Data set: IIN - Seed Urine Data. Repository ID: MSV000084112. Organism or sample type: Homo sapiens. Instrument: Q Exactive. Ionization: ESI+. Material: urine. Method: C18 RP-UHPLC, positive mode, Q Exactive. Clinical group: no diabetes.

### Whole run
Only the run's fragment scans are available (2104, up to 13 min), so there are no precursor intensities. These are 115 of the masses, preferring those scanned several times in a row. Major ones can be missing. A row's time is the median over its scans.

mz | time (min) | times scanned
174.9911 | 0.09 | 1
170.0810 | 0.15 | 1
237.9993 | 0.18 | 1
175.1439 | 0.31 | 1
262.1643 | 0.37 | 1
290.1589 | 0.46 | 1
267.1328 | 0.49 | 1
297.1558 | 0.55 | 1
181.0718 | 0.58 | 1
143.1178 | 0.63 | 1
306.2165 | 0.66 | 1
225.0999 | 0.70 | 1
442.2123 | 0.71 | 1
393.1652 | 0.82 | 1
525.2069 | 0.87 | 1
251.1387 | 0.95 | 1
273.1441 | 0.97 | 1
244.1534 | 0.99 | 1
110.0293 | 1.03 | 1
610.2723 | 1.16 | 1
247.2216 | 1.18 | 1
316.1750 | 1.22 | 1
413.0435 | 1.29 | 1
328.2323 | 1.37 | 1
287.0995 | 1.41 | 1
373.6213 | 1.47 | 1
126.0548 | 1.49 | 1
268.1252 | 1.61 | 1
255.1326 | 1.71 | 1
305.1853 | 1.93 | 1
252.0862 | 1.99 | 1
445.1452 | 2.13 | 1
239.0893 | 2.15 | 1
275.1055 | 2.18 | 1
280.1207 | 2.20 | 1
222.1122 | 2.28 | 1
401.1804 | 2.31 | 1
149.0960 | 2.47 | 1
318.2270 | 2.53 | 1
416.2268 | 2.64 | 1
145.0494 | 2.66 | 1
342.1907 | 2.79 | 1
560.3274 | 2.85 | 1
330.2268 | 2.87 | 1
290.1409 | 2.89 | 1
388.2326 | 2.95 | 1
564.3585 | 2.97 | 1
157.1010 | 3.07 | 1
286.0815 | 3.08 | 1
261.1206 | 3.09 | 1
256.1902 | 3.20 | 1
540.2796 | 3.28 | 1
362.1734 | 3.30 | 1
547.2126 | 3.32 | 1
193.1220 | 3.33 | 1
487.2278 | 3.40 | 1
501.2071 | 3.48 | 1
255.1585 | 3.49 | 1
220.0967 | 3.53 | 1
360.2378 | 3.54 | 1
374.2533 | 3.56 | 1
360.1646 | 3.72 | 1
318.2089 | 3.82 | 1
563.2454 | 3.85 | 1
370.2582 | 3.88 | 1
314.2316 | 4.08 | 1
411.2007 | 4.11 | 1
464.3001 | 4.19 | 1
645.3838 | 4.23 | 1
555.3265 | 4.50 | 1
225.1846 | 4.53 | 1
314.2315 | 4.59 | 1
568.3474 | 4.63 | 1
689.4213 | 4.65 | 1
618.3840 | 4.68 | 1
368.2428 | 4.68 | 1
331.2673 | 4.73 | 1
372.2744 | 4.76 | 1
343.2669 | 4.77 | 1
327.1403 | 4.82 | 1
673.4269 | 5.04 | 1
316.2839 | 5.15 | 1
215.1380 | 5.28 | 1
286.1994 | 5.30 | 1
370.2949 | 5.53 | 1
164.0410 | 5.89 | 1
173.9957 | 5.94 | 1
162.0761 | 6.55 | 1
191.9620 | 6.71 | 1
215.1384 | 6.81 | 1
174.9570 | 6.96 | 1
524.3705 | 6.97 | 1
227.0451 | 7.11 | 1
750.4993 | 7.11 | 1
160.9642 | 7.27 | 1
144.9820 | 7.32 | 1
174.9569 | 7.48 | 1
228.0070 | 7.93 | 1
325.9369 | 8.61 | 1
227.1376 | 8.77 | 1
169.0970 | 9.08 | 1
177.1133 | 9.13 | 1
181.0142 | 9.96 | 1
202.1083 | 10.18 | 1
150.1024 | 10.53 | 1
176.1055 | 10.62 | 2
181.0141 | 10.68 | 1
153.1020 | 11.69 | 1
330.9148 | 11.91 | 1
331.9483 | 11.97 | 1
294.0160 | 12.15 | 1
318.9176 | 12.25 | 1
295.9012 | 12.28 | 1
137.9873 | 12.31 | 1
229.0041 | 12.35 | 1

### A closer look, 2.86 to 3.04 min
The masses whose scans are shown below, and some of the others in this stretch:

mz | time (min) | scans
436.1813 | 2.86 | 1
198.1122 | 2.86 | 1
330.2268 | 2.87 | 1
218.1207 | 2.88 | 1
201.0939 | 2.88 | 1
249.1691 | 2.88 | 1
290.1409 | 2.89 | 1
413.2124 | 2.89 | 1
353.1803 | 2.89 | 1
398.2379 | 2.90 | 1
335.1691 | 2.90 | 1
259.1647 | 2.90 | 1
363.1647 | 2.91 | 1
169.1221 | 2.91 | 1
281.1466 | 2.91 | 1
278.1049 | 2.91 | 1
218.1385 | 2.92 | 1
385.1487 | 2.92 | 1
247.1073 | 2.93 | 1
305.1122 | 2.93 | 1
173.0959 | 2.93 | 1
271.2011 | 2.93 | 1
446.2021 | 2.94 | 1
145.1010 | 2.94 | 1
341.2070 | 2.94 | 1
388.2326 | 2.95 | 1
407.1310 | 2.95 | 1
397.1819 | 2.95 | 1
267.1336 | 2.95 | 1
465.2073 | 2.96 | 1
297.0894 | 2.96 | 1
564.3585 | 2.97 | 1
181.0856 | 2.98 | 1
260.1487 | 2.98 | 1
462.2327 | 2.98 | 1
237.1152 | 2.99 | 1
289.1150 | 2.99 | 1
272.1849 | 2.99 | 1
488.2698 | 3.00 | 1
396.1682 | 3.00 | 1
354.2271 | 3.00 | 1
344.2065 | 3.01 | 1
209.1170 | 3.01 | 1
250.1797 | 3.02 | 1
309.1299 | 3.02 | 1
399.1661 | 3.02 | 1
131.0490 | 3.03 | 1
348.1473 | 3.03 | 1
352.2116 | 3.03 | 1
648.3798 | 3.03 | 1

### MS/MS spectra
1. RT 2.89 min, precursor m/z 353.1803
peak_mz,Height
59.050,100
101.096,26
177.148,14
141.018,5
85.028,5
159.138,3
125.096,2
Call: Ion C15H29O9+, likely [M+H]+ of C15H28O9; structure open. Likely class: Organooxygen compounds.
Peak formulas, by exact mass:
  59.050 C3H7O+
  85.028 C4H5O2+
  101.096 C6H13O+
  141.018 C6H5O4+
  177.148 C9H21O3+ loss of C6H8O6

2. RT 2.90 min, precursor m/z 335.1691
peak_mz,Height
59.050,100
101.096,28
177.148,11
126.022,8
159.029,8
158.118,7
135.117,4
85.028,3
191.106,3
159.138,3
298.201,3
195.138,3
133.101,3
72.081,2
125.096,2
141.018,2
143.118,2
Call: The ion is C15H27O8+. Another ion of the same compound would help confirm this.
Peak formulas, by exact mass:
  59.050 C3H7O+
  101.096 C6H13O+
  159.029 C6H7O5+ loss of C9H20O3
  177.148 C9H21O3+ loss of C6H6O5

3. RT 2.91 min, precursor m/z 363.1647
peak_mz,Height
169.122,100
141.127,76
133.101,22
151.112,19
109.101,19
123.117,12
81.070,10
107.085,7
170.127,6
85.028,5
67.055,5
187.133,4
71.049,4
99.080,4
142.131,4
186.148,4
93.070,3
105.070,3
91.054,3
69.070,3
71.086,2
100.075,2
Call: The ion is C16H27O9+.
Peak formulas, by exact mass:
  67.055 C5H7+
  71.049 C4H7O+
  81.070 C6H9+
  85.028 C4H5O2+
  99.080 C6H11O+
  107.085 C8H11+
  109.101 C8H13+
  123.117 C9H15+
  133.101 C10H13+
  141.127 C9H17O+
  151.112 C10H15O+
  169.122 C10H17O2+ loss of C6H10O7
  187.133 C10H19O3+ loss of C6H8O6

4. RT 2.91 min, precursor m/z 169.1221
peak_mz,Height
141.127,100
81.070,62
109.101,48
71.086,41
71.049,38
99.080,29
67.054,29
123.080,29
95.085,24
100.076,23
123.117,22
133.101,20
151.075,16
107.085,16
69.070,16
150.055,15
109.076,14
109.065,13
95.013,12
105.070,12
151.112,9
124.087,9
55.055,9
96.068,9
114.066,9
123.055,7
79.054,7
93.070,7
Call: The ion is C10H17O2+.
Peak formulas, by exact mass:
  55.055 C4H7+ loss of C6H10O2
  67.054 C5H7+ loss of C5H10O2
  69.070 C5H9+ loss of C5H8O2
  71.049 C4H7O+ loss of C6H10O
  71.086 C5H11+ loss of C5H6O2
  79.054 C6H7+ loss of C4H10O2
  81.070 C6H9+ loss of C4H8O2
  93.070 C7H9+ loss of C3H8O2
  95.085 C7H11+ loss of C3H6O2
  99.080 C6H11O+ loss of C4H6O
  105.070 C8H9+
  107.085 C8H11+ loss of C2H6O2
  109.065 C7H9O+ loss of C3H8O
  109.101 C8H13+ loss of C2H4O2
  123.080 C8H11O+ loss of C2H6O
  123.117 C9H15+ loss of CH2O2
  133.101 C10H13+ loss of 2 H2O
  141.127 C9H17O+ loss of CO
  151.112 C10H15O+ loss of H2O

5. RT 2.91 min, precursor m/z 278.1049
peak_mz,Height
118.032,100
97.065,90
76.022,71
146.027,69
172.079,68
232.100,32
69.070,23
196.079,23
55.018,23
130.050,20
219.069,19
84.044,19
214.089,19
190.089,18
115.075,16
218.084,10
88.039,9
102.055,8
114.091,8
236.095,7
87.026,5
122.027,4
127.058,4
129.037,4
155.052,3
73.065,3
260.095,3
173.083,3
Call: Ion C11H20NO5S+, likely [M+H]+ of C11H19NO5S; structure open. Likely class: Carboxylic acids and derivatives.
Chance of each structure for C11H19NO5S [M+H]+:
  6-(2-acetamido-2-carboxyethyl)sulfanylhexanoic acid, CC(=O)NC(CSCCCCCC(=O)O)C(=O)O, p=0.12
  CCCC(CC(=O)O)SCC(NC(C)=O)C(=O)O (in silico), p=0.12
  none of these, p=0.76
Peak formulas, by exact mass:
  55.018 C3H3O+
  69.070 C5H9+
  76.022 C2H6NS+
  84.044 C4H6NO+ loss of C7H14O4S
  87.026 C4H7S+ loss of C7H13NO5
  88.039 C3H6NO2+ loss of C8H14O3S
  97.065 C6H9O+ loss of C5H11NO4S
  102.055 C4H8NO2+ loss of C7H12O3S
  114.091 C6H12NO+ loss of C5H8O4S
  115.075 C6H11O2+ loss of C5H9NO3S
  118.032 C4H8NOS+ loss of C7H12O4
  122.027 C3H8NO2S+ loss of C8H12O3
  130.050 C5H8NO3+ loss of C6H12O2S
  146.027 C5H8NO2S+ loss of C6H12O3
  172.079 C8H14NOS+ loss of C3H6O4
  190.089 C8H16NO2S+ loss of C3H4O3
  196.079 C10H14NOS+
  214.089 C10H16NO2S+ loss of CH2O2 + H2O
  218.084 C9H16NO3S+ loss of C2H4O2
  219.069 C9H15O4S+ loss of C2H5NO
  232.100 C10H18NO3S+ loss of CH2O2
  236.095 C9H18NO4S+ loss of C2H2O

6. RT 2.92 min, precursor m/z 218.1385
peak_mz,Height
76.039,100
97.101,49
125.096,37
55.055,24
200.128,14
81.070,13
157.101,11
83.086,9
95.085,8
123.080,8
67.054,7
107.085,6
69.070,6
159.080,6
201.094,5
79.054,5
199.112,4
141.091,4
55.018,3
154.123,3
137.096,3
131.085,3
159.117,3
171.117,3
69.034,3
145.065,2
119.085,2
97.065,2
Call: The ion is C10H20NO4+. Likely class: Carboxylic acids and derivatives.
Peak formulas, by exact mass:
  55.055 C4H7+ loss of C6H13NO4
  67.054 C5H7+ loss of C5H13NO4
  69.070 C5H9+ loss of C5H11NO4
  76.039 C2H6NO2+ loss of C8H14O2
  79.054 C6H7+
  81.070 C6H9+ loss of C4H11NO4
  83.086 C6H11+ loss of C4H9NO4
  95.085 C7H11+ loss of C3H9NO4
  97.101 C7H13+ loss of C3H7NO4
  107.085 C8H11+
  123.080 C8H11O+
  125.096 C8H13O+ loss of C2H7NO3
  200.128 C10H18NO3+ loss of H2O

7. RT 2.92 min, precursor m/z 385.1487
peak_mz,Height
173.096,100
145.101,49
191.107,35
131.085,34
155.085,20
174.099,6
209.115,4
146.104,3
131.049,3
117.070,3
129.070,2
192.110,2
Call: Ion C18H25O9+, likely [M+H]+ of C18H24O9; structure open.
Peak formulas, by exact mass:
  131.085 C10H11+
  145.101 C11H13+
  155.085 C12H11+
  173.096 C12H13O+
  191.107 C12H15O2+ loss of C6H10O7

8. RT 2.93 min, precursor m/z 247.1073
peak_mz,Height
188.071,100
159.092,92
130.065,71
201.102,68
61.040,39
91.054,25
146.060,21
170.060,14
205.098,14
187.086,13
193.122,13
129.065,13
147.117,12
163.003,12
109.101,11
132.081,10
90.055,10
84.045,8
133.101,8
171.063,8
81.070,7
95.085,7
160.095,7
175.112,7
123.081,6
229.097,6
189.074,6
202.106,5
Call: Level 3: C13H14N2O3 | [M+H]+ | N-Acetyltryptophan or isomer | CC(O)=NC(Cc1c[nH]c2ccccc12)C(=O)O.
Peak formulas, by exact mass:
  130.065 C9H8N+ loss of C4H7NO3
  132.081 C9H10N+ loss of C4H5NO3
  146.060 C9H8NO+ loss of C4H7NO2
  159.092 C10H11N2+ loss of C3H4O3
  170.060 C11H8NO+ loss of C2H7NO2
  187.086 C11H11N2O+ loss of C2H4O2
  188.071 C11H10NO2+ loss of C2H5NO
  201.102 C12H13N2O+ loss of CH2O2
  229.097 C13H13N2O2+ loss of H2O

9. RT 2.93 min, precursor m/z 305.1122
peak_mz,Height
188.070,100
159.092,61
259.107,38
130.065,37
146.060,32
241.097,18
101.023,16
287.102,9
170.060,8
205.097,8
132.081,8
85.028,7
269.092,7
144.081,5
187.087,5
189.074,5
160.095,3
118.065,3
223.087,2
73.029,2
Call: [M+H]+, C15H16N2O5, O=C(O)CCC(O)=NC(Cc1c[nH]c2ccccc12)C(=O)O, 2-(3-carboxypropanoylamino)-3-indol-3-ylpropanoic acid [level 2]. Belongs to Organic acids and derivatives / Carboxylic acids and derivatives.
Peak formulas, by exact mass:
  73.029 C3H5O2+
  101.023 C4H5O3+
  118.065 C8H8N+ loss of C7H9NO5
  130.065 C9H8N+ indolylmethyl (quinolinium)
  132.081 C9H10N+ loss of C6H7NO5
  144.081 C10H10N+ loss of C5H7NO5
  146.060 C9H8NO+ loss of C6H9NO4
  159.092 C10H11N2+ tryptophan immonium
  170.060 C11H8NO+ loss of C4H9NO4
  187.087 C11H11N2O+ loss of C4H6O4
  188.070 C11H10NO2+ loss of C4H7NO3
  205.097 C11H13N2O2+ loss of C4H4O3
  223.087 C14H11N2O+
  241.097 C14H13N2O2+ loss of CH2O2 + H2O
  259.107 C14H15N2O3+ loss of CH2O2
  269.092 C15H13N2O3+ loss of 2 H2O
  287.102 C15H15N2O4+ loss of H2O

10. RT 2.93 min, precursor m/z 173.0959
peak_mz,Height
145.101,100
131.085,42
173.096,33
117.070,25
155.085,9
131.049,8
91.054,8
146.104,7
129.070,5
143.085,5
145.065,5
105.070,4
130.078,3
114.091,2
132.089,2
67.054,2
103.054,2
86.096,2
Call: The ion is C12H13O+.
Peak formulas, by exact mass:
  91.054 C7H7+ loss of C5H6O
  105.070 C8H9+ loss of C4H4O
  117.070 C9H9+ loss of C3H4O
  129.070 C10H9+ loss of C2H4O
  131.049 C9H7O+ loss of C3H6
  131.085 C10H11+ loss of C2H2O
  143.085 C11H11+ loss of CH2O
  145.065 C10H9O+ loss of C2H4
  145.101 C11H13+ loss of CO
  155.085 C12H11+ loss of H2O
  173.096 C12H13O+ precursor

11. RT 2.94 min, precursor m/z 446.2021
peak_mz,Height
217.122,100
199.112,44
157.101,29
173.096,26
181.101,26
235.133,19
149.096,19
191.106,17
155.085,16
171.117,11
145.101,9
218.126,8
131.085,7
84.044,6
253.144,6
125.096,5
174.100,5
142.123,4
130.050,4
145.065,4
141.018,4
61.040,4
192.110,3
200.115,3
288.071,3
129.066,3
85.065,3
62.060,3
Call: Ion C20H32NO10+, likely [M+NH4]+ of C20H28O10; structure open.
Peak formulas, by exact mass:
  125.096 C8H13O+
  131.085 C10H11+
  145.101 C11H13+
  149.096 C10H13O+
  155.085 C12H11+
  157.101 C12H13+
  171.117 C13H15+
  173.096 C12H13O+
  181.101 C14H13+
  191.106 C12H15O2+
  199.112 C14H15O+
  217.122 C14H17O2+
  235.133 C14H19O3+

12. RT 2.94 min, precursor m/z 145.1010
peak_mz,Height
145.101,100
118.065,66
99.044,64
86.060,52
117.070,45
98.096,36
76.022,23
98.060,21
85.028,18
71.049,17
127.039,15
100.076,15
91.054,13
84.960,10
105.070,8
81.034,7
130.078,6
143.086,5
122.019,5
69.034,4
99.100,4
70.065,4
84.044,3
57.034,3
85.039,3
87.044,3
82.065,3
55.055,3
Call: The ion is C11H13+. Much of the strong signal is not assigned to this ion.

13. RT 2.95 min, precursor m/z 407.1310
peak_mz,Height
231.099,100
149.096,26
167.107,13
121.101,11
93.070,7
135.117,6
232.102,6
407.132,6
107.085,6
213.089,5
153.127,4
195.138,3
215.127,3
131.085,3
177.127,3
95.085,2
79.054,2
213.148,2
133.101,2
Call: Elutes with scan 7, and the two masses fit one molecule, C18H24O9, as [M+H]+ there and [M+Na]+ here. That would make the ion C18H24NaO9+.
Peak formulas, by exact mass:
  93.070 C7H9+
  107.085 C8H11+
  121.101 C9H13+
  135.117 C10H15+
  149.096 C10H13O+
  167.107 C10H15O2+
  213.089 C12H14NaO2+ loss of C6H10O7
  231.099 C12H16NaO3+ loss of C6H8O6
  407.132 C18H24NaO9+ precursor

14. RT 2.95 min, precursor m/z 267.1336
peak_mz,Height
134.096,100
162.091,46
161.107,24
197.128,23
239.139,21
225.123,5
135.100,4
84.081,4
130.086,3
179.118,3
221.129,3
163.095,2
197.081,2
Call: The ion is C13H19N2O4+. Likely class: Carboxylic acids and derivatives.
Peak formulas, by exact mass:
  84.081 C5H10N+ loss of C8H9NO4
  134.096 C9H12N+ loss of C4H7NO4
  161.107 C10H13N2+ loss of C3H6O4
  162.091 C10H12NO+ loss of C3H7NO3
  197.128 C10H17N2O2+ loss of C3H2O2
  225.123 C11H17N2O3+ loss of C2H2O
  239.139 C12H19N2O3+ loss of CO

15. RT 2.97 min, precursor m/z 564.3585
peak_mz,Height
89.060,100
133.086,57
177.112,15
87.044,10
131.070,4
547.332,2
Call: Level 2: dodecaethylene glycol | C24H50O13 | [M+NH4]+ | OCCOCCOCCOCCOCCOCCOCCOCCOCCOCCOCCOCCO.
Peak formulas, by exact mass:
  87.044 C4H7O2+
  89.060 C4H9O2+
  131.070 C6H11O3+
  133.086 C6H13O3+
  177.112 C8H17O4+
  547.332 C24H51O13+ loss of NH3

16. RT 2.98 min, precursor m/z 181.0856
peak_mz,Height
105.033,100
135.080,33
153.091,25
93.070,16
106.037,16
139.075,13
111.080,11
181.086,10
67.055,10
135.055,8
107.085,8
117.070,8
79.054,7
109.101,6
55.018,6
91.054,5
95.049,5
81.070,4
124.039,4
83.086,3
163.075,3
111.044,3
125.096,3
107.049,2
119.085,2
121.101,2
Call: The ion is C10H13O3+.
Peak formulas, by exact mass:
  55.018 C3H3O+ loss of C7H10O2
  67.055 C5H7+ loss of C5H6O3
  79.054 C6H7+ loss of C4H6O3
  81.070 C6H9+ loss of C4H4O3
  91.054 C7H7+ loss of C3H6O3
  93.070 C7H9+ loss of C3H4O3
  95.049 C6H7O+ loss of C4H6O2
  105.033 C7H5O+ loss of C3H8O2
  107.085 C8H11+ loss of C2H2O3
  109.101 C8H13+ loss of C2O3
  111.080 C7H11O+ loss of C3H2O2
  117.070 C9H9+ loss of CH2O2 + H2O
  135.080 C9H11O+ loss of CH2O2
  139.075 C8H11O2+ loss of C2H2O
  153.091 C9H13O2+ loss of CO
  181.086 C10H13O3+ precursor

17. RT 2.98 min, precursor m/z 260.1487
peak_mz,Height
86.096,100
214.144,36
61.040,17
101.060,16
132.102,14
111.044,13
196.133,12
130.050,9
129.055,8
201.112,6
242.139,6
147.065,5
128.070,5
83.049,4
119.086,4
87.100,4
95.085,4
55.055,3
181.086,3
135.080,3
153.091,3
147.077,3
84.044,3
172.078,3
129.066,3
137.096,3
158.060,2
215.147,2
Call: Ion C12H22NO5+, likely [M+H]+ of C12H21NO5; structure open.
Chance of each structure for C12H21NO5 [M+H]+:
  6-[(1-carboxy-3-methylbutyl)amino]-6-oxohexanoic acid, CC(C)CC(NC(=O)CCCCC(=O)O)C(=O)O (in silico), p=0.05
  CCC(C)C(NC(=O)CCCCC(=O)O)C(=O)O (in silico), p=0.05
  none of these, p=0.90
Peak formulas, by exact mass:
  83.049 C5H7O+ loss of C7H15NO4
  86.096 C5H12N+ loss of C7H10O5
  101.060 C5H9O2+ loss of C7H13NO3
  111.044 C6H7O2+ loss of C6H15NO3
  119.086 C9H11+
  128.070 C6H10NO2+ loss of C6H12O3
  129.055 C6H9O3+ loss of C6H13NO2
  130.050 C5H8NO3+ loss of C7H14O2
  132.102 C6H14NO2+ loss of C6H8O3
  147.065 C6H11O4+ loss of C6H11NO
  196.133 C11H18NO2+ loss of CH2O2 + H2O
  201.112 C10H17O4+ loss of C2H5NO
  214.144 C11H20NO3+ loss of CH2O2
  242.139 C12H20NO4+ loss of H2O

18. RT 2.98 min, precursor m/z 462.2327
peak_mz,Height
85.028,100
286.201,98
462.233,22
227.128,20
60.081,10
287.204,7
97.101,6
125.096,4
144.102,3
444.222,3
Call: The ion is C21H36NO10+. Likely class: Fatty Acyls.
Peak formulas, by exact mass:
  60.081 C3H10N+
  85.028 C4H5O2+
  97.101 C7H13+
  227.128 C12H19O4+
  286.201 C15H28NO4+ loss of C6H8O6
  462.233 C21H36NO10+ precursor

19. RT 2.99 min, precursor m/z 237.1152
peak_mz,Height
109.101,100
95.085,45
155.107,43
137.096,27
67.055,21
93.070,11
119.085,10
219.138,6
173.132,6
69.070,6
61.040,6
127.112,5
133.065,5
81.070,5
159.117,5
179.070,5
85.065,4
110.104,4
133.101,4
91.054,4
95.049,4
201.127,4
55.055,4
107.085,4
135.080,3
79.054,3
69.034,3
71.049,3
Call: Ion C10H21O4S+, likely [M+H]+ of C10H20O4S; structure open. Likely class: Hydroxy acids and derivatives.
Chance of each structure for C10H20O4S [M+H]+:
  C[S+]([O-])CCCCCCC(O)CC(=O)O (in silico), p=0.07
  C[S+]([O-])CCCCCC(O)CCC(=O)O (in silico), p=0.04
  none of these, p=0.89
Peak formulas, by exact mass:
  67.055 C5H7+
  69.070 C5H9+ loss of C5H12O4S
  81.070 C6H9+
  85.065 C5H9O+ loss of C5H12O3S
  91.054 C7H7+
  93.070 C7H9+
  95.049 C6H7O+
  95.085 C7H11+
  109.101 C8H13+
  119.085 C9H11+
  127.112 C8H15O+ loss of C2H6O3S
  133.065 C9H9O+
  133.101 C10H13+
  137.096 C9H13O+
  155.107 C9H15O2+

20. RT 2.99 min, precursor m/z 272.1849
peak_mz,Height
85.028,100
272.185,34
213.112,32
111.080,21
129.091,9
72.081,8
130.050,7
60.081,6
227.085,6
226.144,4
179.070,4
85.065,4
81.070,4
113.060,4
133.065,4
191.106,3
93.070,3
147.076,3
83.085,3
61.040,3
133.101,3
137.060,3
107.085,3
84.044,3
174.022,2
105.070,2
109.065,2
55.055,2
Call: [M+H]+ of CAR 7:1, C14H25NO4 (rule-based lipid annotation).
Peak formulas, by exact mass:
  60.081 C3H10N+
  72.081 C4H10N+
  85.028 C4H5O2+ loss of C10H21NO2
  111.080 C7H11O+ loss of C7H15NO3
  129.091 C7H13O2+ loss of C7H13NO2
  130.050 C5H8NO3+ loss of C9H18O
  213.112 C11H17O4+ loss of C3H9N
  226.144 C12H20NO3+ loss of C2H6O
  272.185 C14H26NO4+ precursor

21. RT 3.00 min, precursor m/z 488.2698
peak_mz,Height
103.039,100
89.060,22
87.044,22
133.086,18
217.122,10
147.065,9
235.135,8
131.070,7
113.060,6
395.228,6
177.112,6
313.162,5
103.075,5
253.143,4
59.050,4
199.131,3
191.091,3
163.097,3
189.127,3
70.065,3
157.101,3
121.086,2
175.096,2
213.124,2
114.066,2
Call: Ion C20H42NO12+, likely [M+NH4]+ of C20H38O12; structure open. Likely class: Carboxylic acids and derivatives.
Chance of each structure for C20H38O12 [M+NH4]+:
  COC(=O)CCOCCOCCOCCOCCOCCOCCOCCOCC(=O)O, p=0.25
  CC(=O)OCCOCCOCCOCCOCCOCCOCCOCCOCC(=O)O, p=0.17
  O=CCOCCOCCOCCOCCOCCOCCOCCOCCOCC(=O)O (in silico), p=0.03
  none of these, p=0.55
Peak formulas, by exact mass:
  87.044 C4H7O2+
  89.060 C4H9O2+
  103.039 C4H7O3+
  103.075 C5H11O2+
  113.060 C6H9O2+
  131.070 C6H11O3+
  133.086 C6H13O3+
  147.065 C6H11O4+
  177.112 C8H17O4+
  217.122 C14H17O2+
  253.143 C14H21O4+
  395.228 C18H35O9+ loss of C2H7NO3

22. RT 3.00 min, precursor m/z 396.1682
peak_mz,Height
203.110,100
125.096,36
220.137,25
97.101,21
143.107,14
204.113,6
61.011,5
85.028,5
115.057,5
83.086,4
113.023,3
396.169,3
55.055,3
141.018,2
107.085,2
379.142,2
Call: Tentative composition C16H30NO8S+.
Peak formulas, by exact mass:
  61.011 C2H5S+
  83.086 C6H11+
  85.028 C4H5O2+
  97.101 C7H13+
  115.057 C6H11S+
  125.096 C8H13O+
  143.107 C8H15O2+
  203.110 C10H19O2S+ loss of C6H11NO6
  220.137 C10H22NO2S+ loss of C6H8O6
  396.169 C16H30NO8S+ precursor

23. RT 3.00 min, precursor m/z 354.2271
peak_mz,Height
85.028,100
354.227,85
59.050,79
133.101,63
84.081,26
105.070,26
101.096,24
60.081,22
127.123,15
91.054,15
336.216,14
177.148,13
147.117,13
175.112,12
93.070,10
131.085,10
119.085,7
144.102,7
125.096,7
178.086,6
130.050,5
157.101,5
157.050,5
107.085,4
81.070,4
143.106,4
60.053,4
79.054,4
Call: Lipid: CAR 12:3;O (C19H31NO5, [M+H]+).
Peak formulas, by exact mass:
  59.050 C3H7O+
  60.081 C3H10N+
  81.070 C6H9+
  84.081 C5H10N+
  85.028 C4H5O2+
  91.054 C7H7+
  93.070 C7H9+
  101.096 C6H13O+
  105.070 C8H9+
  107.085 C8H11+
  119.085 C9H11+
  125.096 C8H13O+
  130.050 C5H8NO3+
  131.085 C10H11+
  133.101 C10H13+
  143.106 C8H15O2+
  144.102 C7H14NO2+
  147.117 C11H15+
  157.050 C7H9O4+ loss of C12H23NO
  157.101 C12H13+
  175.112 C12H15O+ loss of C7H17NO4
  177.148 C9H21O3+ loss of C10H11NO2
  178.086 C10H12NO2+ loss of C9H20O3
  336.216 C19H30NO4+ loss of H2O
  354.227 C19H32NO5+ precursor

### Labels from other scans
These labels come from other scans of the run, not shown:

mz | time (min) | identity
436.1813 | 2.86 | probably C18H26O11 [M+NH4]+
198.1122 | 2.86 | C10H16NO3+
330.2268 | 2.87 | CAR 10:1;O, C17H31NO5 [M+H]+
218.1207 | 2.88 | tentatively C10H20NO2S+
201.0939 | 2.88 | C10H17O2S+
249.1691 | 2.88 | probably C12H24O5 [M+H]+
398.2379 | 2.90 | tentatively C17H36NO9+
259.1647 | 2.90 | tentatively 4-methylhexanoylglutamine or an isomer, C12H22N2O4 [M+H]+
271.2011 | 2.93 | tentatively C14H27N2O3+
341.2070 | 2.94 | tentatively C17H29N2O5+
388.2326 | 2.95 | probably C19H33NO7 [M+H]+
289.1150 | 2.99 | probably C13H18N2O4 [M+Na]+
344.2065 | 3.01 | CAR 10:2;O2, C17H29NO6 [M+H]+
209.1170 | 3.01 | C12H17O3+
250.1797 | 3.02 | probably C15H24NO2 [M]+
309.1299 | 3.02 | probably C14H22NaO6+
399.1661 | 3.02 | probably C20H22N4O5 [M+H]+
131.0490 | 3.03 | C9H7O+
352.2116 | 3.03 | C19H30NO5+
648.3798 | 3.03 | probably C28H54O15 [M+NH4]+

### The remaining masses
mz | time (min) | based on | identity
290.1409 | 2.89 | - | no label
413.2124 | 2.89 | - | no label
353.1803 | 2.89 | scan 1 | probably C15H28O9 [M+H]+
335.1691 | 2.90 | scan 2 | probably C15H27O8+
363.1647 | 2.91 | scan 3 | C16H27O9+
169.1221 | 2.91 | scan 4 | C10H17O2+
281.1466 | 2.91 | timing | probably [M+Na]+ of the molecule that gives 259.1647 (tentatively 4-methylhexanoylglutamine or an isomer)
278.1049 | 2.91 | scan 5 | probably C11H19NO5S [M+H]+
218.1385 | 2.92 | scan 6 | C10H20NO4+
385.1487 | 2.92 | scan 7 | probably C18H24O9 [M+H]+
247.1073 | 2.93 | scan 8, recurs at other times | tentatively N-Acetyltryptophan or an isomer, C13H14N2O3 [M+H]+ (perhaps background, or a peak's tail)
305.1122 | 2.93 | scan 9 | putatively 2-(3-carboxypropanoylamino)-3-indol-3-ylpropanoic acid, C15H16N2O5 [M+H]+
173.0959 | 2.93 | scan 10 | C12H13O+
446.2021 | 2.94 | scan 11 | probably C20H28O10 [M+NH4]+
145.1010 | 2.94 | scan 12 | probably C11H13+ (the spectrum may be mixed)
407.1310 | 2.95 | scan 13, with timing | probably [M+Na]+ of the molecule that gives 385.1487 (C18H24O9)
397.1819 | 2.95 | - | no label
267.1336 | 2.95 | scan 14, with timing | probably [M+H]+ of the molecule that gives 289.1150 (C13H18N2O4)
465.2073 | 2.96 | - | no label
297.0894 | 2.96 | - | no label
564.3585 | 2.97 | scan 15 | putatively dodecaethylene glycol, C24H50O13 [M+NH4]+, usually a lab contaminant
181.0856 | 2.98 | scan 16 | C10H13O3+
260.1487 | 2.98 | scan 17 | probably C12H21NO5 [M+H]+
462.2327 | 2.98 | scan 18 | C21H36NO10+
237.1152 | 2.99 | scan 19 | probably C10H20O4S [M+H]+
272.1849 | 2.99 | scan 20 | CAR 7:1, C14H25NO4 [M+H]+
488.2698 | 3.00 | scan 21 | probably C20H38O12 [M+NH4]+
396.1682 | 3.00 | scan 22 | tentatively C16H30NO8S+
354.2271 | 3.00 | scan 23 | CAR 12:3;O, C19H31NO5 [M+H]+
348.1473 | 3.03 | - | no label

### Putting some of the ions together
- At 2.90 min, 2 masses probably come from one molecule, tentatively 4-methylhexanoylglutamine or an isomer (C12H22N2O4): 259.1647 [M+H]+ and 281.1466 [M+Na]+.
- At 2.92 min, 2 masses probably come from one molecule, C18H24O9: 385.1487 [M+H]+ and 407.1310 [M+Na]+.
- At 2.99 min, 2 masses probably come from one molecule, C13H18N2O4: 289.1150 [M+Na]+ and 267.1336 [M+H]+.